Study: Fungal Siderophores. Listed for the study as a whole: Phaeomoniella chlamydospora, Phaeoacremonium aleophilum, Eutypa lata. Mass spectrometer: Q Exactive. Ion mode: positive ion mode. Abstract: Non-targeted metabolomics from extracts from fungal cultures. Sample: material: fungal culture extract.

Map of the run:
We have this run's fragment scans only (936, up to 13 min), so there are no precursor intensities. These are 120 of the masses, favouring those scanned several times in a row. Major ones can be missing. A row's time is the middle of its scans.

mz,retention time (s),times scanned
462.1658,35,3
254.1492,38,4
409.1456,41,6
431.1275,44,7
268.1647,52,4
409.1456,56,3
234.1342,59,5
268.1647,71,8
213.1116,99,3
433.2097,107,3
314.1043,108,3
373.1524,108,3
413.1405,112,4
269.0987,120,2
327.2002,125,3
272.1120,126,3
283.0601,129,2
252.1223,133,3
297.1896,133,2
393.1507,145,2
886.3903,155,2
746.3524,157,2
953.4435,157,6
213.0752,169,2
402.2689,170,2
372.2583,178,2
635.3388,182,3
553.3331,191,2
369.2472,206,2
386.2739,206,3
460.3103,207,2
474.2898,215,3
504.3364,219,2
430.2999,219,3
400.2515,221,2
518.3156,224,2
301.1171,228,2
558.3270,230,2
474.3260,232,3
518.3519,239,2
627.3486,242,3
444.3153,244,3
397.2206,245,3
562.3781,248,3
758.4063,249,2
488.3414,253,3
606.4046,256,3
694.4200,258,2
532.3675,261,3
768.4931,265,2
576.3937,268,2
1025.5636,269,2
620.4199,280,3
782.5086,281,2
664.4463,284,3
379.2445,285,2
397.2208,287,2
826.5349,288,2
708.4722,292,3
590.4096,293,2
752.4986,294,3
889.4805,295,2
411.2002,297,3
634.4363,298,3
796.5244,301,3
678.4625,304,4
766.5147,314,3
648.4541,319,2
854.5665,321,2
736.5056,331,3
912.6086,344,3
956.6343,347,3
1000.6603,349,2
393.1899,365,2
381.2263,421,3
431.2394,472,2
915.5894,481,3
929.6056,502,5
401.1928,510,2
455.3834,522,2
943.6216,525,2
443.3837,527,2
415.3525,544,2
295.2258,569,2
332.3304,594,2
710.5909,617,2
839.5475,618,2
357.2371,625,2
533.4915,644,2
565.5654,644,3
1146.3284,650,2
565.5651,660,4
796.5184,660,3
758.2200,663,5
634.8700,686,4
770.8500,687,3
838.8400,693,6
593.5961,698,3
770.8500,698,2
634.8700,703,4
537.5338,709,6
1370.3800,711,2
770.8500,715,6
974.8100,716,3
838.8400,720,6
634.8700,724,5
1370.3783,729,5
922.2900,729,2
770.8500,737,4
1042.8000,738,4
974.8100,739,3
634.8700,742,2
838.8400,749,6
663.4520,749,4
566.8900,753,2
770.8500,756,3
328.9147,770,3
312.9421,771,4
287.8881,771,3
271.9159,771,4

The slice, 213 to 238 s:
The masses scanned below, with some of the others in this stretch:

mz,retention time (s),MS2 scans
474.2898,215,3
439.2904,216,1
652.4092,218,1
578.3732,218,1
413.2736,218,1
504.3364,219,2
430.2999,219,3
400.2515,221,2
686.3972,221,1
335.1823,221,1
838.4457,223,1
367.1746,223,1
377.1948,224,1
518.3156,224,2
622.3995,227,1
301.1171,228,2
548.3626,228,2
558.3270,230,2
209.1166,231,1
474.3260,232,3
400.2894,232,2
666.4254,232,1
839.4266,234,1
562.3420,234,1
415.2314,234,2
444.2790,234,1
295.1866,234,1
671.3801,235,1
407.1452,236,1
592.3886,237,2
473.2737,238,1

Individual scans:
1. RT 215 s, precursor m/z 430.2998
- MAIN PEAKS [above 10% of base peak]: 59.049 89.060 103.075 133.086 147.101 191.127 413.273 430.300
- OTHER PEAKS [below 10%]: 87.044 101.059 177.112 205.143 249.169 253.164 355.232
C19H44NO9+; most likely C19H40O9 as [M+NH4]+. No structure assigned.
Fragment ions: 59.049 C3H7O+ | 87.044 C4H7O2+ | 89.060 C4H9O2+ | 101.059 C5H9O2+ | 103.075 C5H11O2+ | 133.086 C6H13O3+ | 147.101 C7H15O3+ | 177.112 C8H17O4+ | 191.127 C9H19O4+ | 355.232 C16H35O8+ (C3H9NO lost) | 413.273 C19H41O9+ (NH3 lost) | 430.300 precursor

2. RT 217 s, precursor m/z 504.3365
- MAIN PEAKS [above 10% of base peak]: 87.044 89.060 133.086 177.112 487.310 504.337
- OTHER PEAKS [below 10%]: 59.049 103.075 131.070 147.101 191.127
C22H50NO11+; most likely C22H46O11 as [M+NH4]+. No structure assigned. Likely class: Organooxygen compounds.
Fragment ions: 59.049 C3H7O+ | 87.044 C4H7O2+ | 89.060 C4H9O2+ | 103.075 C5H11O2+ | 133.086 C6H13O3+ | 147.101 C7H15O3+ | 177.112 C8H17O4+ | 487.310 C22H47O11+ (NH3 lost) | 504.337 precursor
Chance of each structure for C22H46O11 [M+NH4]+: CCOCCOCCOCCOCCOCCOCCOCCOCCOCCOCCO (56%) | OCCOCCOCCOCCOCCCCOCCOCCOCCOCCOCCO (3%) | none of these (41%)

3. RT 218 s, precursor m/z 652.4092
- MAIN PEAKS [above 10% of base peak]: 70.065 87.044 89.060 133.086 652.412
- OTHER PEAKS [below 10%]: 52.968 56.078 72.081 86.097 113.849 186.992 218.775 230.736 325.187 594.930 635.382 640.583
Tentative composition C28H62NO15+.
Fragment ions: 87.044 C4H7O2+ | 89.060 C4H9O2+ | 133.086 C6H13O3+ | 635.382 C28H59O15+ (NH3 lost) | 652.412 precursor

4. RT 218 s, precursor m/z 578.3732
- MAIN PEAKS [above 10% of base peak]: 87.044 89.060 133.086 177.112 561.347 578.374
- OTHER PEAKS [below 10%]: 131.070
C25H56NO13+; most likely C25H52O13 as [M+NH4]+. No structure assigned. Likely class: Organooxygen compounds.
Fragment ions: 87.044 C4H7O2+ | 89.060 C4H9O2+ | 131.070 C6H11O3+ | 133.086 C6H13O3+ | 177.112 C8H17O4+ | 561.347 C25H53O13+ (NH3 lost) | 578.374 precursor

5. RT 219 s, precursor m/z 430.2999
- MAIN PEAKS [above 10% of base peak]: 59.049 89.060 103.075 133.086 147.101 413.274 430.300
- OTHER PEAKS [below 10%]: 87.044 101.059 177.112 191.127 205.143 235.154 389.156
C19H44NO9+; most likely C19H40O9 as [M+NH4]+. No structure assigned. Likely class: Organooxygen compounds.
Fragment ions: 59.049 C3H7O+ | 87.044 C4H7O2+ | 89.060 C4H9O2+ | 101.059 C5H9O2+ | 103.075 C5H11O2+ | 133.086 C6H13O3+ | 147.101 C7H15O3+ | 177.112 C8H17O4+ | 191.127 C9H19O4+ | 205.143 C10H21O4+ | 413.274 C19H41O9+ (NH3 lost) | 430.300 precursor

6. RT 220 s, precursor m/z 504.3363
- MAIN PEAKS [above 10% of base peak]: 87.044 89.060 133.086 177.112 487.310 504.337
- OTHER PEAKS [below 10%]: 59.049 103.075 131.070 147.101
C22H50NO11+; most likely C22H46O11 as [M+NH4]+. No structure assigned. Likely class: Organooxygen compounds.
Fragment ions: 59.049 C3H7O+ | 87.044 C4H7O2+ | 89.060 C4H9O2+ | 131.070 C6H11O3+ | 133.086 C6H13O3+ | 177.112 C8H17O4+ | 487.310 C22H47O11+ (NH3 lost) | 504.337 precursor
Chance of each structure for C22H46O11 [M+NH4]+: CCOCCOCCOCCOCCOCCOCCOCCOCCOCCOCCO (57%) | OCCOCCOCCOCCOCCCCOCCOCCOCCOCCOCCO (3%) | none of these (40%)

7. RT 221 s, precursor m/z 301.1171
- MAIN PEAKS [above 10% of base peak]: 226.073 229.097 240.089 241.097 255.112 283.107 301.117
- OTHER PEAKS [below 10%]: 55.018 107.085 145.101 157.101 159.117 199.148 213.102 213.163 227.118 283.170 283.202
C16H17N2O4+; most likely C16H16N2O4 as [M+H]+. No structure assigned.
Fragment ions: 145.101 C11H13+ | 157.101 C12H13+ | 213.102 C13H13N2O+ (C3H4O3 lost) | 226.073 C13H10N2O2+• | 227.118 C14H15N2O+ (C2H2O3 lost) | 229.097 C13H13N2O2+ (C3H4O2 lost) | 240.089 C14H12N2O2+• | 241.097 C14H13N2O2+ (C2H4O2 lost) | 255.112 C15H15N2O2+ (CH2O2 lost) | 283.107 C16H15N2O3+ (H2O lost) | 301.117 precursor
Chance of each structure for C16H16N2O4 [M+H]+: C=CC1=C(C)C(=CC2=NC(=O)C(CCC(=O)O)=C2C)NC1=O (16%) | none of these (84%)

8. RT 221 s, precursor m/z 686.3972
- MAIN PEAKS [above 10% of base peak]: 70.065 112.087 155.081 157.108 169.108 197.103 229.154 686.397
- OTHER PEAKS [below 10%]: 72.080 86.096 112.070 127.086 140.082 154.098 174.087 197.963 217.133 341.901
[M+H]+ of C33H51N9O7; a weak lead is CCC(C)C(NC(=O)C1CCCN1C(=O)C(Cc1ccccc1)NC(=O)C1CCCN1C(=O)CNC(=O)C(N)CCCNC(=N)N)C(=O)O or something close to it. Likely class: Polypeptides.
Fragment ions: 70.065 C4H8N+ | 72.080 C4H10N+ | 86.096 C5H12N+ | 112.087 C5H10N3+ | 127.086 C6H11N2O+ | 140.082 C6H10N3O+ | 154.098 C7H12N3O+ | 155.081 C7H11N2O2+ | 157.108 C6H13N4O+ | 169.108 C7H13N4O+ | 197.103 C8H13N4O2+ | 217.133 C13H17N2O+ | 229.154 C11H21N2O3+ | 686.397 precursor

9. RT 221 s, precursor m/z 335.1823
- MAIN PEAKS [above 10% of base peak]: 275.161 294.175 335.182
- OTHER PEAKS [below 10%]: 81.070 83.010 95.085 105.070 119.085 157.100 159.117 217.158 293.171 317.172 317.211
C17H28NaO5+; most likely C17H28O5 as [M+Na]+. No structure assigned.
Fragment ions: 95.085 C7H11+ | 119.085 C9H11+ | 157.100 C12H13+ | 159.117 C12H15+ | 275.161 C15H24NaO3+ (C2H4O2 lost) | 293.171 C15H26NaO4+ (C2H2O lost) | 317.172 C17H26NaO4+ (H2O lost) | 335.182 precursor

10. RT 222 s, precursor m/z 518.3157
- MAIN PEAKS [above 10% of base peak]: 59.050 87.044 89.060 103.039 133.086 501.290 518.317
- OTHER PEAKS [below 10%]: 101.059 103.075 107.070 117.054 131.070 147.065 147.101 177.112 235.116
C22H48NO12+; most likely C22H44O12 as [M+NH4]+. No structure assigned.
Fragment ions: 59.050 C3H7O+ | 87.044 C4H7O2+ | 89.060 C4H9O2+ | 103.039 C4H7O3+ | 103.075 C5H11O2+ | 117.054 C5H9O3+ | 131.070 C6H11O3+ | 133.086 C6H13O3+ | 147.065 C6H11O4+ | 177.112 C8H17O4+ | 501.290 C22H45O12+ (NH3 lost) | 518.317 precursor
Chance of each structure for C22H44O12 [M+NH4]+: CCOC(=O)COCCOCCOCCOCCOCCOCCOCCOCCOCCO (in silico) (20%) | COC(=O)CCOCCOCCOCCOCCOCCOCCOCCOCCOCCO (3%) | none of these (77%)

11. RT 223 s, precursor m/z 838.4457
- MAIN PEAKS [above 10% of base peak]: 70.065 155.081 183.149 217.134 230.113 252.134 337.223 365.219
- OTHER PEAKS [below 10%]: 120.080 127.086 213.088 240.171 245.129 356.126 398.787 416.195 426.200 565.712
[M+H]+ of C41H59N9O10; a weak lead is CCC(C)C(NC(=O)C1CCCN1C(=O)CNC(=O)C1CCCN1C(=O)C(Cc1ccccc1)NC(=O)C1CCCN1)C(=O)N1CCCC1C(=O)NC(CC(N)=O)C(=O)O or something close to it. Likely class: Peptidomimetics.
Fragment ions: 70.065 C4H8N+ | 120.080 C8H10N+ | 127.086 C6H11N2O+ | 155.081 C7H11N2O2+ | 183.149 C10H19N2O+ | 213.088 C10H9N6+ | 217.134 C13H17N2O+ | 230.113 C9H16N3O4+ | 240.171 C12H22N3O2+ | 245.129 C14H17N2O2+ | 252.134 C12H18N3O3+ | 337.223 C17H29N4O3+ | 365.219 C19H25N8+ | 416.195 C25H26N3O3+
Chance of each structure for C41H59N9O10 [M+H]+: CCC(C)C(NC(=O)C1CCCN1C(=O)CNC(=O)C1CCCN1C(=O)C(Cc1ccccc1)NC(=O)C1CCCN1)C(=O)N1CCCC1C(=O)NC(CC(N)=O)C(=O)O (42%) | CC(C)CC(NC(=O)C1CCCN1C(=O)CNC(=O)C1CCCN1C(=O)C(Cc1ccccc1)NC(=O)C1CCCN1)C(=O)N1CCCC1C(=O)NC(CC(N)=O)C(=O)O (in silico) (3%) | none of these (55%)

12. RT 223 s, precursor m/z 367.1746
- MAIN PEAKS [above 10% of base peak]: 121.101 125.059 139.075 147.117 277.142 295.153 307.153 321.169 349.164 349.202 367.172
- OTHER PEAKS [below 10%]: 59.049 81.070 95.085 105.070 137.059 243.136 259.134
C19H27O7+; most likely C19H26O7 as [M+H]+. No structure assigned.
Fragment ions: 59.049 C3H7O+ | 81.070 C6H9+ | 95.085 C7H11+ | 105.070 C8H9+ | 121.101 C9H13+ | 125.059 C7H9O2+ | 137.059 C8H9O2+ | 139.075 C8H11O2+ | 147.117 C11H15+ | 277.142 C16H21O4+ (C3H6O3 lost) | 295.153 C16H23O5+ (C3H4O2 lost) | 307.153 C17H23O5+ (C2H4O2 lost) | 321.169 C18H25O5+ (CH2O2 lost) | 349.164 C19H25O6+ (H2O lost) | 367.172 precursor

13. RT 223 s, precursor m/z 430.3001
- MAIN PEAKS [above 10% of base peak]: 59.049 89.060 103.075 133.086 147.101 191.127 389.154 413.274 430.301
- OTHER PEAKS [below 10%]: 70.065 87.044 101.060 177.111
C19H44NO9+; most likely C19H40O9 as [M+NH4]+. No structure assigned. Likely class: Organooxygen compounds.
Fragment ions: 59.049 C3H7O+ | 87.044 C4H7O2+ | 89.060 C4H9O2+ | 103.075 C5H11O2+ | 133.086 C6H13O3+ | 147.101 C7H15O3+ | 177.111 C8H17O4+ | 191.127 C9H19O4+ | 413.274 C19H41O9+ (NH3 lost) | 430.301 precursor

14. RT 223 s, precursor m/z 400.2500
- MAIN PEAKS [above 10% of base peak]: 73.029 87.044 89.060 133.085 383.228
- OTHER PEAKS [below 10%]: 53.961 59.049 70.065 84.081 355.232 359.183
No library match. No confident formula. Small ions: 133.085 C6H13O3+, 89.060 C4H9O2+, 87.044 C4H7O2+, 84.081 C5H10N+, 73.029 C3H5O2+, 59.049 C3H7O+. Commonly read as 133.085 (polyethylene glycol unit), 89.060 (polyethylene glycol unit), though other structures fit.

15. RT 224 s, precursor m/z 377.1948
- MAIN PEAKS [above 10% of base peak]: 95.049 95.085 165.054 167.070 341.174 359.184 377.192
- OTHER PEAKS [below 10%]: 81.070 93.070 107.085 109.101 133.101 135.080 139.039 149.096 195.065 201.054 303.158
The ion is C21H29O6+.
Fragment ions: 81.070 C6H9+ | 93.070 C7H9+ | 95.049 C6H7O+ | 95.085 C7H11+ | 107.085 C8H11+ | 109.101 C8H13+ | 133.101 C10H13+ | 135.080 C9H11O+ | 139.039 C7H7O3+ | 149.096 C10H13O+ | 165.054 C9H9O3+ | 167.070 C9H11O3+ | 195.065 C10H11O4+ | 201.054 C12H9O3+ | 303.158 C18H23O4+ (C3H6O2 lost) | 341.174 C21H25O4+ (2 H2O lost) | 359.184 C21H27O5+ (H2O lost) | 377.192 precursor

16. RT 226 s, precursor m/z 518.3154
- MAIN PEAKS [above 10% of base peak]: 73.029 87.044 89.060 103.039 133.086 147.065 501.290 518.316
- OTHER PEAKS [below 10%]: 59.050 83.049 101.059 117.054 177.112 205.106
C22H48NO12+; most likely C22H44O12 as [M+NH4]+. No structure assigned. Likely class: Carboxylic acids and derivatives. A better scan would help confirm this.
Fragment ions: 59.050 C3H7O+ | 73.029 C3H5O2+ | 83.049 C5H7O+ | 87.044 C4H7O2+ | 89.060 C4H9O2+ | 101.059 C5H9O2+ | 103.039 C4H7O3+ | 117.054 C5H9O3+ | 133.086 C6H13O3+ | 147.065 C6H11O4+ | 177.112 C8H17O4+ | 205.106 C9H17O5+ | 501.290 C22H45O12+ (NH3 lost) | 518.316 precursor
Chance of each structure for C22H44O12 [M+NH4]+: CCOC(=O)COCCOCCOCCOCCOCCOCCOCCOCCOCCO (in silico) (16%) | COC(=O)CCOCCOCCOCCOCCOCCOCCOCCOCCOCCO (3%) | none of these (81%)

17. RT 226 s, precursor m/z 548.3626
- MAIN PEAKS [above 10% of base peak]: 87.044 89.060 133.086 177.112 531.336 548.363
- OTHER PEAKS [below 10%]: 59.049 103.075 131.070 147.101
C24H54NO12+; most likely C24H50O12 as [M+NH4]+. No structure assigned. Likely class: Organooxygen compounds.
Fragment ions: 59.049 C3H7O+ | 87.044 C4H7O2+ | 89.060 C4H9O2+ | 103.075 C5H11O2+ | 133.086 C6H13O3+ | 147.101 C7H15O3+ | 177.112 C8H17O4+ | 531.336 C24H51O12+ (NH3 lost) | 548.363 precursor
Chance of each structure for C24H50O12 [M+NH4]+: CCOCCOCCOCCOCCOCCOCCOCCOCCOCCOCCOCCO (in silico) (13%) | none of these (87%)

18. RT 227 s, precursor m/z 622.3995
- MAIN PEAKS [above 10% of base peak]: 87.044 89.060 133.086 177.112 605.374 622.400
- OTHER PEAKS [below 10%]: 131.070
C27H60NO14+; most likely C27H56O14 as [M+NH4]+. No structure assigned. Likely class: Organooxygen compounds.
Fragment ions: 87.044 C4H7O2+ | 89.060 C4H9O2+ | 131.070 C6H11O3+ | 133.086 C6H13O3+ | 177.112 C8H17O4+ | 605.374 C27H57O14+ (NH3 lost) | 622.400 precursor

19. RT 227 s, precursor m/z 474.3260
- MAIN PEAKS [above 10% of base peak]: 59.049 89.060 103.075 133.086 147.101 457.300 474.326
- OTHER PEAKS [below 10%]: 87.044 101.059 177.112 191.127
C21H48NO10+; most likely C21H44O10 as [M+NH4]+. No structure assigned. Likely class: Organooxygen compounds.
Fragment ions: 59.049 C3H7O+ | 87.044 C4H7O2+ | 89.060 C4H9O2+ | 101.059 C5H9O2+ | 103.075 C5H11O2+ | 133.086 C6H13O3+ | 147.101 C7H15O3+ | 177.112 C8H17O4+ | 191.127 C9H19O4+ | 457.300 C21H45O10+ (NH3 lost) | 474.326 precursor
Chance of each structure for C21H44O10 [M+NH4]+: CCOCCOCCOCCOCCOCCOCCOCCOCCOCCOC (12%) | none of these (88%)

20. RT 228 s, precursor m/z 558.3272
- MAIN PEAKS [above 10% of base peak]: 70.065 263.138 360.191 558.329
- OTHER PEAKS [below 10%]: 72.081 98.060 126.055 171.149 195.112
[M+H]+ of C29H43N5O6; probably CC(C)C(N)C(=O)NC(C(=O)N1CCCC1C(=O)N1CCCC1C(=O)NC(Cc1ccccc1)C(=O)O)C(C)C or a near isomer. Likely class: Polypeptides.
Fragment ions: 70.065 C4H8N+ | 72.081 C4H10N+ | 98.060 C5H8NO+ | 126.055 C6H8NO2+ | 263.138 C14H19N2O3+ | 360.191 C19H26N3O4+ | 558.329 precursor

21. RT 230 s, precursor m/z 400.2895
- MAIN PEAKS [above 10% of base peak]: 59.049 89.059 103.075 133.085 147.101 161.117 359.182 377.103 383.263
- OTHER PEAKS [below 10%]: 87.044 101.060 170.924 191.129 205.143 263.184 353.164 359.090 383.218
C18H42NO8+; most likely C18H38O8 as [M+NH4]+. No structure assigned. Likely class: Organooxygen compounds.
Fragment ions: 59.049 C3H7O+ | 87.044 C4H7O2+ | 89.059 C4H9O2+ | 101.060 C5H9O2+ | 103.075 C5H11O2+ | 133.085 C6H13O3+ | 147.101 C7H15O3+ | 161.117 C8H17O3+ | 205.143 C10H21O4+ | 383.263 C18H39O8+ (NH3 lost)

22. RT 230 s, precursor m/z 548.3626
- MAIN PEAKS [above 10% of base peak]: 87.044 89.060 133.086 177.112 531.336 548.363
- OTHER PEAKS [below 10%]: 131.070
C24H54NO12+; most likely C24H50O12 as [M+NH4]+. No structure assigned. Likely class: Organooxygen compounds.
Fragment ions: 87.044 C4H7O2+ | 89.060 C4H9O2+ | 131.070 C6H11O3+ | 133.086 C6H13O3+ | 177.112 C8H17O4+ | 531.336 C24H51O12+ (NH3 lost) | 548.363 precursor
Chance of each structure for C24H50O12 [M+NH4]+: CCOCCOCCOCCOCCOCCOCCOCCOCCOCCOCCOCCO (in silico) (13%) | none of these (87%)

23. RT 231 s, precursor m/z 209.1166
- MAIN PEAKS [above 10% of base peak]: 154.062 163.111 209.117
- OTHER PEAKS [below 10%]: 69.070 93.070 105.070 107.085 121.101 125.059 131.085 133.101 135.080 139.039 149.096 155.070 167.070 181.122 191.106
C12H17O3+; most likely C12H16O3 as [M+H]+. No structure assigned.
Fragment ions: 69.070 C5H9+ | 93.070 C7H9+ | 105.070 C8H9+ | 107.085 C8H11+ | 121.101 C9H13+ (C3H4O3 lost) | 125.059 C7H9O2+ (C5H8O lost) | 131.085 C10H11+ (C2H6O3 lost) | 133.101 C10H13+ (C2H4O3 lost) | 135.080 C9H11O+ (C3H6O2 lost) | 139.039 C7H7O3+ (C5H10 lost) | 149.096 C10H13O+ (C2H4O2 lost) | 154.062 C8H10O3+• | 155.070 C8H11O3+ (C4H6 lost) | 163.111 C11H15O+ (CH2O2 lost) | 167.070 C9H11O3+ (C3H6 lost) | 181.122 C11H17O2+ (CO lost) | 191.106 C12H15O2+ (H2O lost) | 209.117 precursor
Chance of each structure for C12H16O3 [M+H]+: CC=CCCc1oc(=O)cc(OC)c1C (in silico) (9%) | CC=CCCc1cc(OC)c(C)c(=O)o1 (in silico) (6%) | 6-hex-5-enyl-4-methoxypyran-2-one, C=CCCCCc1cc(OC)cc(=O)o1 (6%) | 4-methoxy-6-methyl-5-[(E)-pent-1-enyl]pyran-2-one, CCCC=Cc1c(OC)cc(=O)oc1C (4%) | none of these (75%)

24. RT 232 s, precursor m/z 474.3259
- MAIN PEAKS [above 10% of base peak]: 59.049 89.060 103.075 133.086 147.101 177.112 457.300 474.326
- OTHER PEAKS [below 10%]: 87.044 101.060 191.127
C21H48NO10+; most likely C21H44O10 as [M+NH4]+. No structure assigned. Likely class: Organooxygen compounds.
Fragment ions: 59.049 C3H7O+ | 87.044 C4H7O2+ | 89.060 C4H9O2+ | 101.060 C5H9O2+ | 103.075 C5H11O2+ | 133.086 C6H13O3+ | 147.101 C7H15O3+ | 177.112 C8H17O4+ | 191.127 C9H19O4+ | 457.300 C21H45O10+ (NH3 lost) | 474.326 precursor
Chance of each structure for C21H44O10 [M+NH4]+: CCOCCOCCOCCOCCOCCOCCOCCOCCOCCOC (12%) | none of these (88%)

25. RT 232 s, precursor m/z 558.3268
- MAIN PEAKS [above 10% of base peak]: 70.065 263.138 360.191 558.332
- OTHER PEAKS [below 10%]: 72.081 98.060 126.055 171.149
[M+H]+ of C29H43N5O6; probably CC(C)C(N)C(=O)NC(C(=O)N1CCCC1C(=O)N1CCCC1C(=O)NC(Cc1ccccc1)C(=O)O)C(C)C or a near isomer. Likely class: Polypeptides.
Fragment ions: 70.065 C4H8N+ | 72.081 C4H10N+ | 126.055 C6H8NO2+ | 171.149 C9H19N2O+ | 263.138 C14H19N2O3+ | 360.191 C19H26N3O4+ | 558.332 precursor

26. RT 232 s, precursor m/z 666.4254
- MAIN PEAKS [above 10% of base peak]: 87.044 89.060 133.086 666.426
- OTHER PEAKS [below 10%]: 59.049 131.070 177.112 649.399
C29H64NO15+; most likely C29H60O15 as [M+NH4]+. No structure assigned.
Fragment ions: 87.044 C4H7O2+ | 89.060 C4H9O2+ | 131.070 C6H11O3+ | 133.086 C6H13O3+ | 177.112 C8H17O4+ | 649.399 C29H61O15+ (NH3 lost) | 666.426 precursor
Chance of each structure for C29H60O15 [M+NH4]+: COCCOCCOCCOCCOCCOCCOCCOCCOCCOCCOCCOCCOCCOCCO (16%) | OCCOCCOCCOCCOCCOCCOCCCOCCOCCOCCOCCOCCOCCOCCO (in silico) (6%) | none of these (78%)

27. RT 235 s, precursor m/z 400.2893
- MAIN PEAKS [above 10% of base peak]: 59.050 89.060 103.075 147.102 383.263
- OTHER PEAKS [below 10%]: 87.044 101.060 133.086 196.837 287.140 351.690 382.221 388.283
C18H42NO8+; most likely C18H38O8 as [M+NH4]+. No structure assigned. Likely class: Organooxygen compounds.
Fragment ions: 59.050 C3H7O+ | 87.044 C4H7O2+ | 89.060 C4H9O2+ | 101.060 C5H9O2+ | 103.075 C5H11O2+ | 133.086 C6H13O3+ | 147.102 C7H15O3+ | 383.263 C18H39O8+ (NH3 lost)

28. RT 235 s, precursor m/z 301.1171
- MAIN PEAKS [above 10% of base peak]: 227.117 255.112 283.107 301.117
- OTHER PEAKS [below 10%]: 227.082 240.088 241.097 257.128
C16H17N2O4+; most likely C16H16N2O4 as [M+H]+. No structure assigned.
Fragment ions: 227.082 C13H11N2O2+ (C3H6O2 lost) | 227.117 C14H15N2O+ (C2H2O3 lost) | 241.097 C14H13N2O2+ (C2H4O2 lost) | 255.112 C15H15N2O2+ (CH2O2 lost) | 257.128 C15H17N2O2+ (CO2 lost) | 283.107 C16H15N2O3+ (H2O lost) | 301.117 precursor
Chance of each structure for C16H16N2O4 [M+H]+: C=CC1=C(C)C(=CC2=C(C)C(=CCC(=O)O)C(=O)N2)NC1=O (in silico) (5%) | C=CC1=C(C)C(=O)NC1=CC1=C(C)C(=CCC(=O)O)C(=O)N1 (in silico) (5%) | none of these (90%)

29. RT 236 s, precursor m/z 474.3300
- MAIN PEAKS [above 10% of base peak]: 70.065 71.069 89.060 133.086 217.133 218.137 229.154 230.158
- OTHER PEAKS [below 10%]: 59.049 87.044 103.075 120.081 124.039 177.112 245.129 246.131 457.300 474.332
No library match. No confident formula. Small ions: 133.086 C6H13O3+, 124.039 C6H6NO2+, 103.075 C5H11O2+, 89.060 C4H9O2+, 70.065 C4H8N+, 59.049 C3H7O+. Commonly read as 89.060 (polyethylene glycol unit), 70.065 (proline immonium), though other structures fit.

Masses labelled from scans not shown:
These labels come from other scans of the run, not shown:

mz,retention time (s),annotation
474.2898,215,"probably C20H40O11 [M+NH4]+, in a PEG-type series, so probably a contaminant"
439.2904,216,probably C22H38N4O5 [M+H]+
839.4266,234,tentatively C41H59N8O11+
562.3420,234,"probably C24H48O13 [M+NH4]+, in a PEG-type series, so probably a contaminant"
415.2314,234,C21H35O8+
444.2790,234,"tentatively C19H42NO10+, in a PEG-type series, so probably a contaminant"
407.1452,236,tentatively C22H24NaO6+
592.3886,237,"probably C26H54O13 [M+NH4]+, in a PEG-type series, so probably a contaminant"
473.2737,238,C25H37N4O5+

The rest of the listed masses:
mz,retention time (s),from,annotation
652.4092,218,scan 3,tentatively C28H62NO15+
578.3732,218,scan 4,"probably C25H52O13 [M+NH4]+, in a PEG-type series, so probably a contaminant"
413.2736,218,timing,"probably [M+H]+ of the molecule that gives 430.2999 (C19H40O9), in a PEG-type series, so probably a contaminant"
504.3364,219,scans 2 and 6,"probably C22H46O11 [M+NH4]+, in a PEG-type series, so probably a contaminant"
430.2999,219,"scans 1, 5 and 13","probably C19H40O9 [M+NH4]+, in a PEG-type series, so probably a contaminant"
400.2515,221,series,"probably a PEG-type polymer or detergent, one of a series 44.026 Da apart in neutral mass"
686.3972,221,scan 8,"tentatively CCC(C)C(NC(=O)C1CCCN1C(=O)C(Cc1ccccc1)NC(=O)C1CCCN1C(=O)CNC(=O)C(N)CCCNC(=N)N)C(=O)O or an isomer, C33H51N9O7 [M+H]+"
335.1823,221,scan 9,probably C17H28O5 [M+Na]+
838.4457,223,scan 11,"tentatively CCC(C)C(NC(=O)C1CCCN1C(=O)CNC(=O)C1CCCN1C(=O)C(Cc1ccccc1)NC(=O)C1CCCN1)C(=O)N1CCCC1C(=O)NC(CC(N)=O)C(=O)O or an isomer, C41H59N9O10 [M+H]+"
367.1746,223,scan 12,probably C19H26O7 [M+H]+
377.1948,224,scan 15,C21H29O6+
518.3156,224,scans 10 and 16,"probably C22H44O12 [M+NH4]+, in a PEG-type series, so probably a contaminant"
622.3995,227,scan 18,"probably C27H56O14 [M+NH4]+, in a PEG-type series, so probably a contaminant"
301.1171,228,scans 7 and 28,probably C16H16N2O4 [M+H]+
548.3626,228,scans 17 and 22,"probably C24H50O12 [M+NH4]+, in a PEG-type series, so probably a contaminant"
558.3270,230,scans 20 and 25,"likely CC(C)C(N)C(=O)NC(C(=O)N1CCCC1C(=O)N1CCCC1C(=O)NC(Cc1ccccc1)C(=O)O)C(C)C or an isomer, C29H43N5O6 [M+H]+"
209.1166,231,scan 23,probably C12H16O3 [M+H]+
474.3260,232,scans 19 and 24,"probably C21H44O10 [M+NH4]+, in a PEG-type series, so probably a contaminant"
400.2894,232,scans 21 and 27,"probably C18H38O8 [M+NH4]+, in a PEG-type series, so probably a contaminant"
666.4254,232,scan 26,"probably C29H60O15 [M+NH4]+, in a PEG-type series, so probably a contaminant"
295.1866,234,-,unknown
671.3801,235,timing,"probably [M+Na]+ of the molecule that gives 666.4254 (C29H60O15), in a PEG-type series, so probably a contaminant"

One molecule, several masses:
- At 219 s, 2 masses probably come from one molecule, C19H40O9, in a PEG-type series, so probably a contaminant: 430.2999 [M+NH4]+ and 413.2736 [M+H]+.
- At 232 s, 2 masses probably come from one molecule, C29H60O15, in a PEG-type series, so probably a contaminant: 666.4254 [M+NH4]+ and 671.3801 [M+Na]+.